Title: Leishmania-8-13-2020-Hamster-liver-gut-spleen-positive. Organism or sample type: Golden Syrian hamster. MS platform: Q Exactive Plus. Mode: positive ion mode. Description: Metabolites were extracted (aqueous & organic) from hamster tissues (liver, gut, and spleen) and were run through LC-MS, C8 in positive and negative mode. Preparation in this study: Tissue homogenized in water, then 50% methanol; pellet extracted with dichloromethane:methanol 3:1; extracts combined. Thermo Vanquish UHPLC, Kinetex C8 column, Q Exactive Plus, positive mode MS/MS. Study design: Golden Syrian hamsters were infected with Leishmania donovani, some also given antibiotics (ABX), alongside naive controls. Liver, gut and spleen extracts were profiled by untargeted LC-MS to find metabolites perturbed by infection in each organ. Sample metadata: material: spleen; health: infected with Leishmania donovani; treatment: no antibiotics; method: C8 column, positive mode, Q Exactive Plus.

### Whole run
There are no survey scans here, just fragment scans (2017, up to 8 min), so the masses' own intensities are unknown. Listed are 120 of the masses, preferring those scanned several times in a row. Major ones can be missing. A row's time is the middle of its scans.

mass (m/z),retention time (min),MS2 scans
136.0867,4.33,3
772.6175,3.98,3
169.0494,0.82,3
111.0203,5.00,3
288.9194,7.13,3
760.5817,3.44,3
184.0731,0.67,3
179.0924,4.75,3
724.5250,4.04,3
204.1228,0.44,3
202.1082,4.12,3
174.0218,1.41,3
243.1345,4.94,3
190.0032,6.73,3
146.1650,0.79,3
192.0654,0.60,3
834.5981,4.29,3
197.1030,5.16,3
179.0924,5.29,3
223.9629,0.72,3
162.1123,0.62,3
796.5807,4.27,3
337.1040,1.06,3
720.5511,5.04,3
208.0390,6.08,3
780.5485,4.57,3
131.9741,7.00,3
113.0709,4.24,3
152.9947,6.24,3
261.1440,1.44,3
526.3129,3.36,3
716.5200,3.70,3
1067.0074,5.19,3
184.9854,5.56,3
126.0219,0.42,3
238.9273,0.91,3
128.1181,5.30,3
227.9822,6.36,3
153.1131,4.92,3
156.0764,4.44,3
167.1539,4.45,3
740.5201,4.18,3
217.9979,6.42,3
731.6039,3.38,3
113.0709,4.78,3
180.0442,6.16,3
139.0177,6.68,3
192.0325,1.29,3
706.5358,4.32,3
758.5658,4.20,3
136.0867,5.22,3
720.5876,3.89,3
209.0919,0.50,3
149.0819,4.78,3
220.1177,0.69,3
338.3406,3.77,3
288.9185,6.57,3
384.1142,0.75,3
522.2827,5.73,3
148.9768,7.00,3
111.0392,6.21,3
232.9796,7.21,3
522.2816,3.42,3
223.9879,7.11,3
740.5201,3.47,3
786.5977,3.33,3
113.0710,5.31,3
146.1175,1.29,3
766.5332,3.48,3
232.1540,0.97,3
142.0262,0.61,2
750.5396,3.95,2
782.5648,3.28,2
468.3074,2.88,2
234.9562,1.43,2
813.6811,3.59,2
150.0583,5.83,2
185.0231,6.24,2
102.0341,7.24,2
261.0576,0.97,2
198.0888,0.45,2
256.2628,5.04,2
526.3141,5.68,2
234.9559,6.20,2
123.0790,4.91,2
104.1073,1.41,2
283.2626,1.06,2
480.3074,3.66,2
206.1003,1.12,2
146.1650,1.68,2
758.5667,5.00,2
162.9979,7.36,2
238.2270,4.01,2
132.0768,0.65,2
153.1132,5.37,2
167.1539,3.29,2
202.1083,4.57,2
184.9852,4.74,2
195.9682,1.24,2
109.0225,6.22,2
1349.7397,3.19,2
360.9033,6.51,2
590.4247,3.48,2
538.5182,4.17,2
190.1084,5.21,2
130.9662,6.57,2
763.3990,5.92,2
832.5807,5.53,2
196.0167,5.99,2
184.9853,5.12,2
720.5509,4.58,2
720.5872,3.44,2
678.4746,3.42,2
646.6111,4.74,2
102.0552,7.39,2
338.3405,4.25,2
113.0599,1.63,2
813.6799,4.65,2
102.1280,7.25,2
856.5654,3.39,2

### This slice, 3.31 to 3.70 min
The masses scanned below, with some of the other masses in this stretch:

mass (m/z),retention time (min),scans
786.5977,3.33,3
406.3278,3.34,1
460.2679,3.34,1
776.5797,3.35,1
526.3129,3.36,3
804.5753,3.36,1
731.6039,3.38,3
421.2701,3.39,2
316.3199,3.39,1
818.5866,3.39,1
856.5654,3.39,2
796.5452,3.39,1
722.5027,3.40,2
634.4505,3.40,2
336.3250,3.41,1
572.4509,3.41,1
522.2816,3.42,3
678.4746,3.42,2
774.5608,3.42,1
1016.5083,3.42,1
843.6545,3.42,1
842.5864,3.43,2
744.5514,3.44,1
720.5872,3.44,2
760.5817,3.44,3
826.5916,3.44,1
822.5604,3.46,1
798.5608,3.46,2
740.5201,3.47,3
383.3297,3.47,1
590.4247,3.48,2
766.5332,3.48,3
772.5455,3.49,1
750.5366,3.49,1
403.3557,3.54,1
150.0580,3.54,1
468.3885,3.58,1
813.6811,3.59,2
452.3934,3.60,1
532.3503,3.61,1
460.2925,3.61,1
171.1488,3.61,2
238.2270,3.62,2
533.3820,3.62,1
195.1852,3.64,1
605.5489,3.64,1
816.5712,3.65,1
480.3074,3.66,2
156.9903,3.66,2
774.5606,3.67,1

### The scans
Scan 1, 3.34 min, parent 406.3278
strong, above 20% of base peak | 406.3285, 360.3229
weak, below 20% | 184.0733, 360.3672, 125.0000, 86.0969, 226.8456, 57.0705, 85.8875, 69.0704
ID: Ranked ion formulas (unconfirmed): C20H44N3O5+, score 0.11; C23H45NNaO3+, score 0.09. Precursor loses CH2O2 to 360.3229. Low-mass fragments fit 86.0969 C5H12N+.

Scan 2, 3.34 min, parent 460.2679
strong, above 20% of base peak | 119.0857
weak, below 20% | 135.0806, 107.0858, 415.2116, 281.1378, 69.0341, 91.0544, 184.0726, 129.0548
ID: Ranked ion formulas (unconfirmed): C26H38NO6+, score 0.82. Precursor loses C2H7N to 415.2116. Low-mass fragments fit 119.0857 C9H11+, 107.0858 C8H11+.

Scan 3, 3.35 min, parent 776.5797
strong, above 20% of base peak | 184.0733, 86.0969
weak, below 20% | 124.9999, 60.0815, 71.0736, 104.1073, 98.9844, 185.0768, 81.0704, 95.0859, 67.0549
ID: C42H83NO9P+; most likely C42H82NO9P as [M+H]+. No structure assigned. (p = 0.85)

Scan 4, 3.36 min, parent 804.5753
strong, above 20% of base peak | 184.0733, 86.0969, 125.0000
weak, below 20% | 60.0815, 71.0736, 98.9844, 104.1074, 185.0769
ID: Assigned ions: 184.0733 C5H15NO4P+, 86.0969 C5H12N+. Ion formula probably C43H83NO10P+. (p = 0.63)

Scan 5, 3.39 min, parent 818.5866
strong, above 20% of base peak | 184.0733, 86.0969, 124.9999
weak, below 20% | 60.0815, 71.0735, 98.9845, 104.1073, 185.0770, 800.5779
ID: Tentatively the lipid PC 36:2;O2 (C44H84NO10P, [M+H]+). (p = 0.68)

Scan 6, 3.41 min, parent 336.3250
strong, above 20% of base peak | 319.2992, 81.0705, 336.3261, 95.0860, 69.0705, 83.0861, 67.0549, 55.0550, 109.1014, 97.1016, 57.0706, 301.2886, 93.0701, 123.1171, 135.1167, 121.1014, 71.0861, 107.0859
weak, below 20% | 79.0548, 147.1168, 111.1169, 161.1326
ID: Tentatively the lipid FA 22:2 amide (C22H41NO, [M+H]+). (p = 0.61)

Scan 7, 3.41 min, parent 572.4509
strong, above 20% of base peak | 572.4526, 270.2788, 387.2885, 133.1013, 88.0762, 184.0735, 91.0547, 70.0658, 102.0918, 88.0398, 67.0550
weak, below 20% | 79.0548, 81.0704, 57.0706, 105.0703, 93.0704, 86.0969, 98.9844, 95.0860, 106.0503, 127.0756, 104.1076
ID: Ranked ion formulas (unconfirmed): C32H62NO7+, score 0.80. Low-mass fragments fit 133.1013 C10H13+, 102.0918 C5H12NO+, 91.0547 C7H7+, 88.0762 C4H10NO+, 70.0658 C4H8N+.

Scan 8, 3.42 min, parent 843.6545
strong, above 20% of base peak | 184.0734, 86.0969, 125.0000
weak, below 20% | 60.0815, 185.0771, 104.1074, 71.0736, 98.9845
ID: Low-mass fragments fit 86.0969 C5H12N+, 60.0815 C3H10N+.

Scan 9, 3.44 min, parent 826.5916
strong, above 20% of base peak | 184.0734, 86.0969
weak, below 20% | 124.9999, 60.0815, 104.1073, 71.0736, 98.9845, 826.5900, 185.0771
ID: C46H85NO9P+; most likely C46H84NO9P as [M+H]+. No structure assigned. (p = 0.87) Class: Glycerophospholipids.

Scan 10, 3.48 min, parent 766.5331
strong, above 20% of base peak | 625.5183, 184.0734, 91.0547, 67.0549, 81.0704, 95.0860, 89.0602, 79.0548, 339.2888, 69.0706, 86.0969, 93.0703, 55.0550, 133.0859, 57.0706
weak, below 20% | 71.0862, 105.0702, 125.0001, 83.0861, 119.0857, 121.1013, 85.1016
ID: Ion formula probably C41H78NNaO8P+. Another ion of the same compound would help confirm this. (p = 0.88)

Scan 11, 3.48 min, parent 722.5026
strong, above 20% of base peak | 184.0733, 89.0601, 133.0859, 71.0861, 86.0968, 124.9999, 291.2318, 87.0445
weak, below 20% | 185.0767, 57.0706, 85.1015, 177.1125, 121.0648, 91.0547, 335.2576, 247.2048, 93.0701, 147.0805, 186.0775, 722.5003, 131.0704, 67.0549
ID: Low-mass fragments fit 89.0601 C4H9O2+, 87.0445 C4H7O2+, 86.0968 C5H12N+, 71.0861 C5H11+, 57.0706 C4H9+.

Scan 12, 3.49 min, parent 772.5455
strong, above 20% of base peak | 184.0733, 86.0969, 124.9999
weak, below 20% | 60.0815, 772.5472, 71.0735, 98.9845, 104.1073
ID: Likely the lipid PC 34:3;O (C42H78NO9P, [M+H]+). (p = 0.87)

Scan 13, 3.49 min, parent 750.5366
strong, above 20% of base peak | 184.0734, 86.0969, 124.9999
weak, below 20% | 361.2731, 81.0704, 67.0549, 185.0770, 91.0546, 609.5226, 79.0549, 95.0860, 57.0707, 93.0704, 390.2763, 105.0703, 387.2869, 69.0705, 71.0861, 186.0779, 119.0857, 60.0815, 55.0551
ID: Ion formula probably C43H77NO7P+. A better scan would help confirm this. (p = 0.71)

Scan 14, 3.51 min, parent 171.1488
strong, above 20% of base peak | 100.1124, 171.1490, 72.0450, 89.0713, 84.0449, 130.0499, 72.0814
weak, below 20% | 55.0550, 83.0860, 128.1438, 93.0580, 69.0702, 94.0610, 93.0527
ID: Fragments: 100.1124 C6H14N+, 72.0450 C3H6NO+. C9H19N2O+; most likely C9H18N2O as [M+H]+. No structure assigned. (p = 0.83)

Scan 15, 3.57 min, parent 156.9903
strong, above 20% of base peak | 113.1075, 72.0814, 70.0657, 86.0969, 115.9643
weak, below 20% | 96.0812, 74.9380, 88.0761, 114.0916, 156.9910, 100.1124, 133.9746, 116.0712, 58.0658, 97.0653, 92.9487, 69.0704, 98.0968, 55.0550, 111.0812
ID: No confident match or formula.

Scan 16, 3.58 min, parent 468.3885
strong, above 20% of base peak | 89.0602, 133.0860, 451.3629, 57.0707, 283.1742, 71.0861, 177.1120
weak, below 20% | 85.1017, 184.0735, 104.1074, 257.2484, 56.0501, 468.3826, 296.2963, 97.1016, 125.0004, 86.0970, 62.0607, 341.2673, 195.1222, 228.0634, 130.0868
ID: Assigned product ions: 451.3629 C24H51O7+, 257.2484 C16H33O2+, 97.1016 C7H13+, 85.1017 C6H13+, 71.0861 C5H11+, 57.0707 C4H9+. [M+NH4]+ of C24H50O7; a weak lead is Hexaethylene glycol monododecyl ether, CCCCCCCCCCCCOCCOCCOCCOCCOCCOCCO or something close to it. (p = 0.63) Class: Organooxygen compounds.

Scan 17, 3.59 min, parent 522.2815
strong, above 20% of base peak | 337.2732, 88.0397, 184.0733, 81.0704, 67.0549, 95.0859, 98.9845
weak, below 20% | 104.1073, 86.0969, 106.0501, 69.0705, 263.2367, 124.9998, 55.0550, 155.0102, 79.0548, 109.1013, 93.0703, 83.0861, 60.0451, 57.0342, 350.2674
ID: Tentatively the lipid LPS 18:2 (C24H44NO9P, [M+H]+). (p = 0.69)

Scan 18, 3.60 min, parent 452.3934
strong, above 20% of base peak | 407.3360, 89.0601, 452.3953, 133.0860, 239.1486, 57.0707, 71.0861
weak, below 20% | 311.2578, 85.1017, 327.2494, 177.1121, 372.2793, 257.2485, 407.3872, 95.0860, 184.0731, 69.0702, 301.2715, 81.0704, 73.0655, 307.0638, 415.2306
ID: Fragments: 407.3360 C22H47O6+, 239.1486 C10H23O6+, 71.0861 C5H11+, 57.0707 C4H9+. [M+NH4]+ of C24H50O6; a weak lead is CCCCCCCCCCCCCCOCCOCCOCCOCCOCCO or something close to it. (p = 0.56) Class: Organooxygen compounds.

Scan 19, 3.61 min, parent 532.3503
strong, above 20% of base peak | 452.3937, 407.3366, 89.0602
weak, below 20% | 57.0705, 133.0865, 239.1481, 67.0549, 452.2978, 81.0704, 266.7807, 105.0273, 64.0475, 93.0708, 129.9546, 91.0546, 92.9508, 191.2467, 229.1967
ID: Precursor loses SO3 to 452.3937. Low-mass fragments fit 133.0865 C6H13O3+, 89.0602 C4H9O2+, 81.0704 C6H9+, 67.0549 C5H7+, 57.0705 C4H9+.

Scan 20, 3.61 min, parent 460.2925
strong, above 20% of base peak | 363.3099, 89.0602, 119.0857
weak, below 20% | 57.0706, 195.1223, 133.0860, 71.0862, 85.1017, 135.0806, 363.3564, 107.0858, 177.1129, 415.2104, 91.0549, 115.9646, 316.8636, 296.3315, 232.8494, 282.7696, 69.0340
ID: [M+NH4]+ of C20H42O8S; a weak lead is CCCCCCCCCCCCOCCOCCOCCOCCOS(=O)(=O)O or something close to it. (p = 0.66) Class: Organic sulfuric acids and derivatives.

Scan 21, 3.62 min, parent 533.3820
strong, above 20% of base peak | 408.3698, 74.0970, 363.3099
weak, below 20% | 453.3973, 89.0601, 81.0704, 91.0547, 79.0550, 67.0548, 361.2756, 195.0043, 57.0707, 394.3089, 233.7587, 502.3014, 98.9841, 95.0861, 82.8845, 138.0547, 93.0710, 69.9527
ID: Peaks explained: 363.3099 C20H43O5+, 361.2756 C23H37O3+, 91.0547 C7H7+, 81.0704 C6H9+, 79.0550 C6H7+, 67.0548 C5H7+. Ion formula probably C32H53O6+. Some main peaks are unassigned, so the spectrum may be mixed.

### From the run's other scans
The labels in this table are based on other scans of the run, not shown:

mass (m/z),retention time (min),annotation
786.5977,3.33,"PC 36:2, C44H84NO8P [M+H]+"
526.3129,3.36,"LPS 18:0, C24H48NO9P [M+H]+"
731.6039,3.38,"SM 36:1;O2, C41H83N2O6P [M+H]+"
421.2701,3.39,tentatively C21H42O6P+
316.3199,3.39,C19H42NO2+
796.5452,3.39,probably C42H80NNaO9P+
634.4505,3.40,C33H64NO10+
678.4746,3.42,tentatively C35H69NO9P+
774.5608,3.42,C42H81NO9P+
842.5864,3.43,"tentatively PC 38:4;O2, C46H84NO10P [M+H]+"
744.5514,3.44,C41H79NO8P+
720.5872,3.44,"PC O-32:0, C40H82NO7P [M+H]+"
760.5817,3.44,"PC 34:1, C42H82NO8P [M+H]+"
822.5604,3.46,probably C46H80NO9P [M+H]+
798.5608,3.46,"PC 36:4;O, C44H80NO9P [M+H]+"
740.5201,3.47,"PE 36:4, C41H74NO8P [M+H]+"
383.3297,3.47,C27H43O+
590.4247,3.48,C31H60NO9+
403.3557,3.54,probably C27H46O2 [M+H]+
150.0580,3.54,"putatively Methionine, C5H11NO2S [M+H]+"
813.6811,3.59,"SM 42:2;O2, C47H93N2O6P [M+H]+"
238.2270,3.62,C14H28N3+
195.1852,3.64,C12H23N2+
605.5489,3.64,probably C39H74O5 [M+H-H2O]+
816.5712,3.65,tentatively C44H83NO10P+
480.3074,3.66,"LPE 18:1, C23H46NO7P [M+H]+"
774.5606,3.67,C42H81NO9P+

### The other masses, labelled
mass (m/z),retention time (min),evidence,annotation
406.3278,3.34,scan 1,unlabelled
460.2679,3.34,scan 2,unlabelled
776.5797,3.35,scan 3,probably C42H82NO9P [M+H]+
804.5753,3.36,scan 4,tentatively C43H83NO10P+
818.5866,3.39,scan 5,"tentatively PC 36:2;O2, C44H84NO10P [M+H]+"
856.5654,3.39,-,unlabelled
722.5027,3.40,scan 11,unlabelled
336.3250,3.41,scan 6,"tentatively FA 22:2 amide, C22H41NO [M+H]+, usually a lab contaminant"
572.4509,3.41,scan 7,unlabelled
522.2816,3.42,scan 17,"tentatively LPS 18:2, C24H44NO9P [M+H]+"
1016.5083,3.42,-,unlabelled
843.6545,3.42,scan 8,unlabelled
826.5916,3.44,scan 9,probably C46H84NO9P [M+H]+
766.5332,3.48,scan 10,tentatively C41H78NNaO8P+
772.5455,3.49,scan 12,"likely PC 34:3;O, C42H78NO9P [M+H]+"
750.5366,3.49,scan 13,tentatively C43H77NO7P+
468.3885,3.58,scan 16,"tentatively Hexaethylene glycol monododecyl ether or an isomer, C24H50O7 [M+NH4]+, usually a lab contaminant"
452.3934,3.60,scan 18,"tentatively CCCCCCCCCCCCCCOCCOCCOCCOCCOCCO or an isomer, C24H50O6 [M+NH4]+, usually a lab contaminant"
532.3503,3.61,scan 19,unlabelled
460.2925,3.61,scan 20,"tentatively CCCCCCCCCCCCOCCOCCOCCOCCOS(=O)(=O)O or an isomer, C20H42O8S [M+NH4]+, usually a lab contaminant"
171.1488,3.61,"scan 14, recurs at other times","probably C9H18N2O [M+H]+ (perhaps background, or a peak's tail)"
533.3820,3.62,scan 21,tentatively C32H53O6+ (the spectrum may be mixed)
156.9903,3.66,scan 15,unlabelled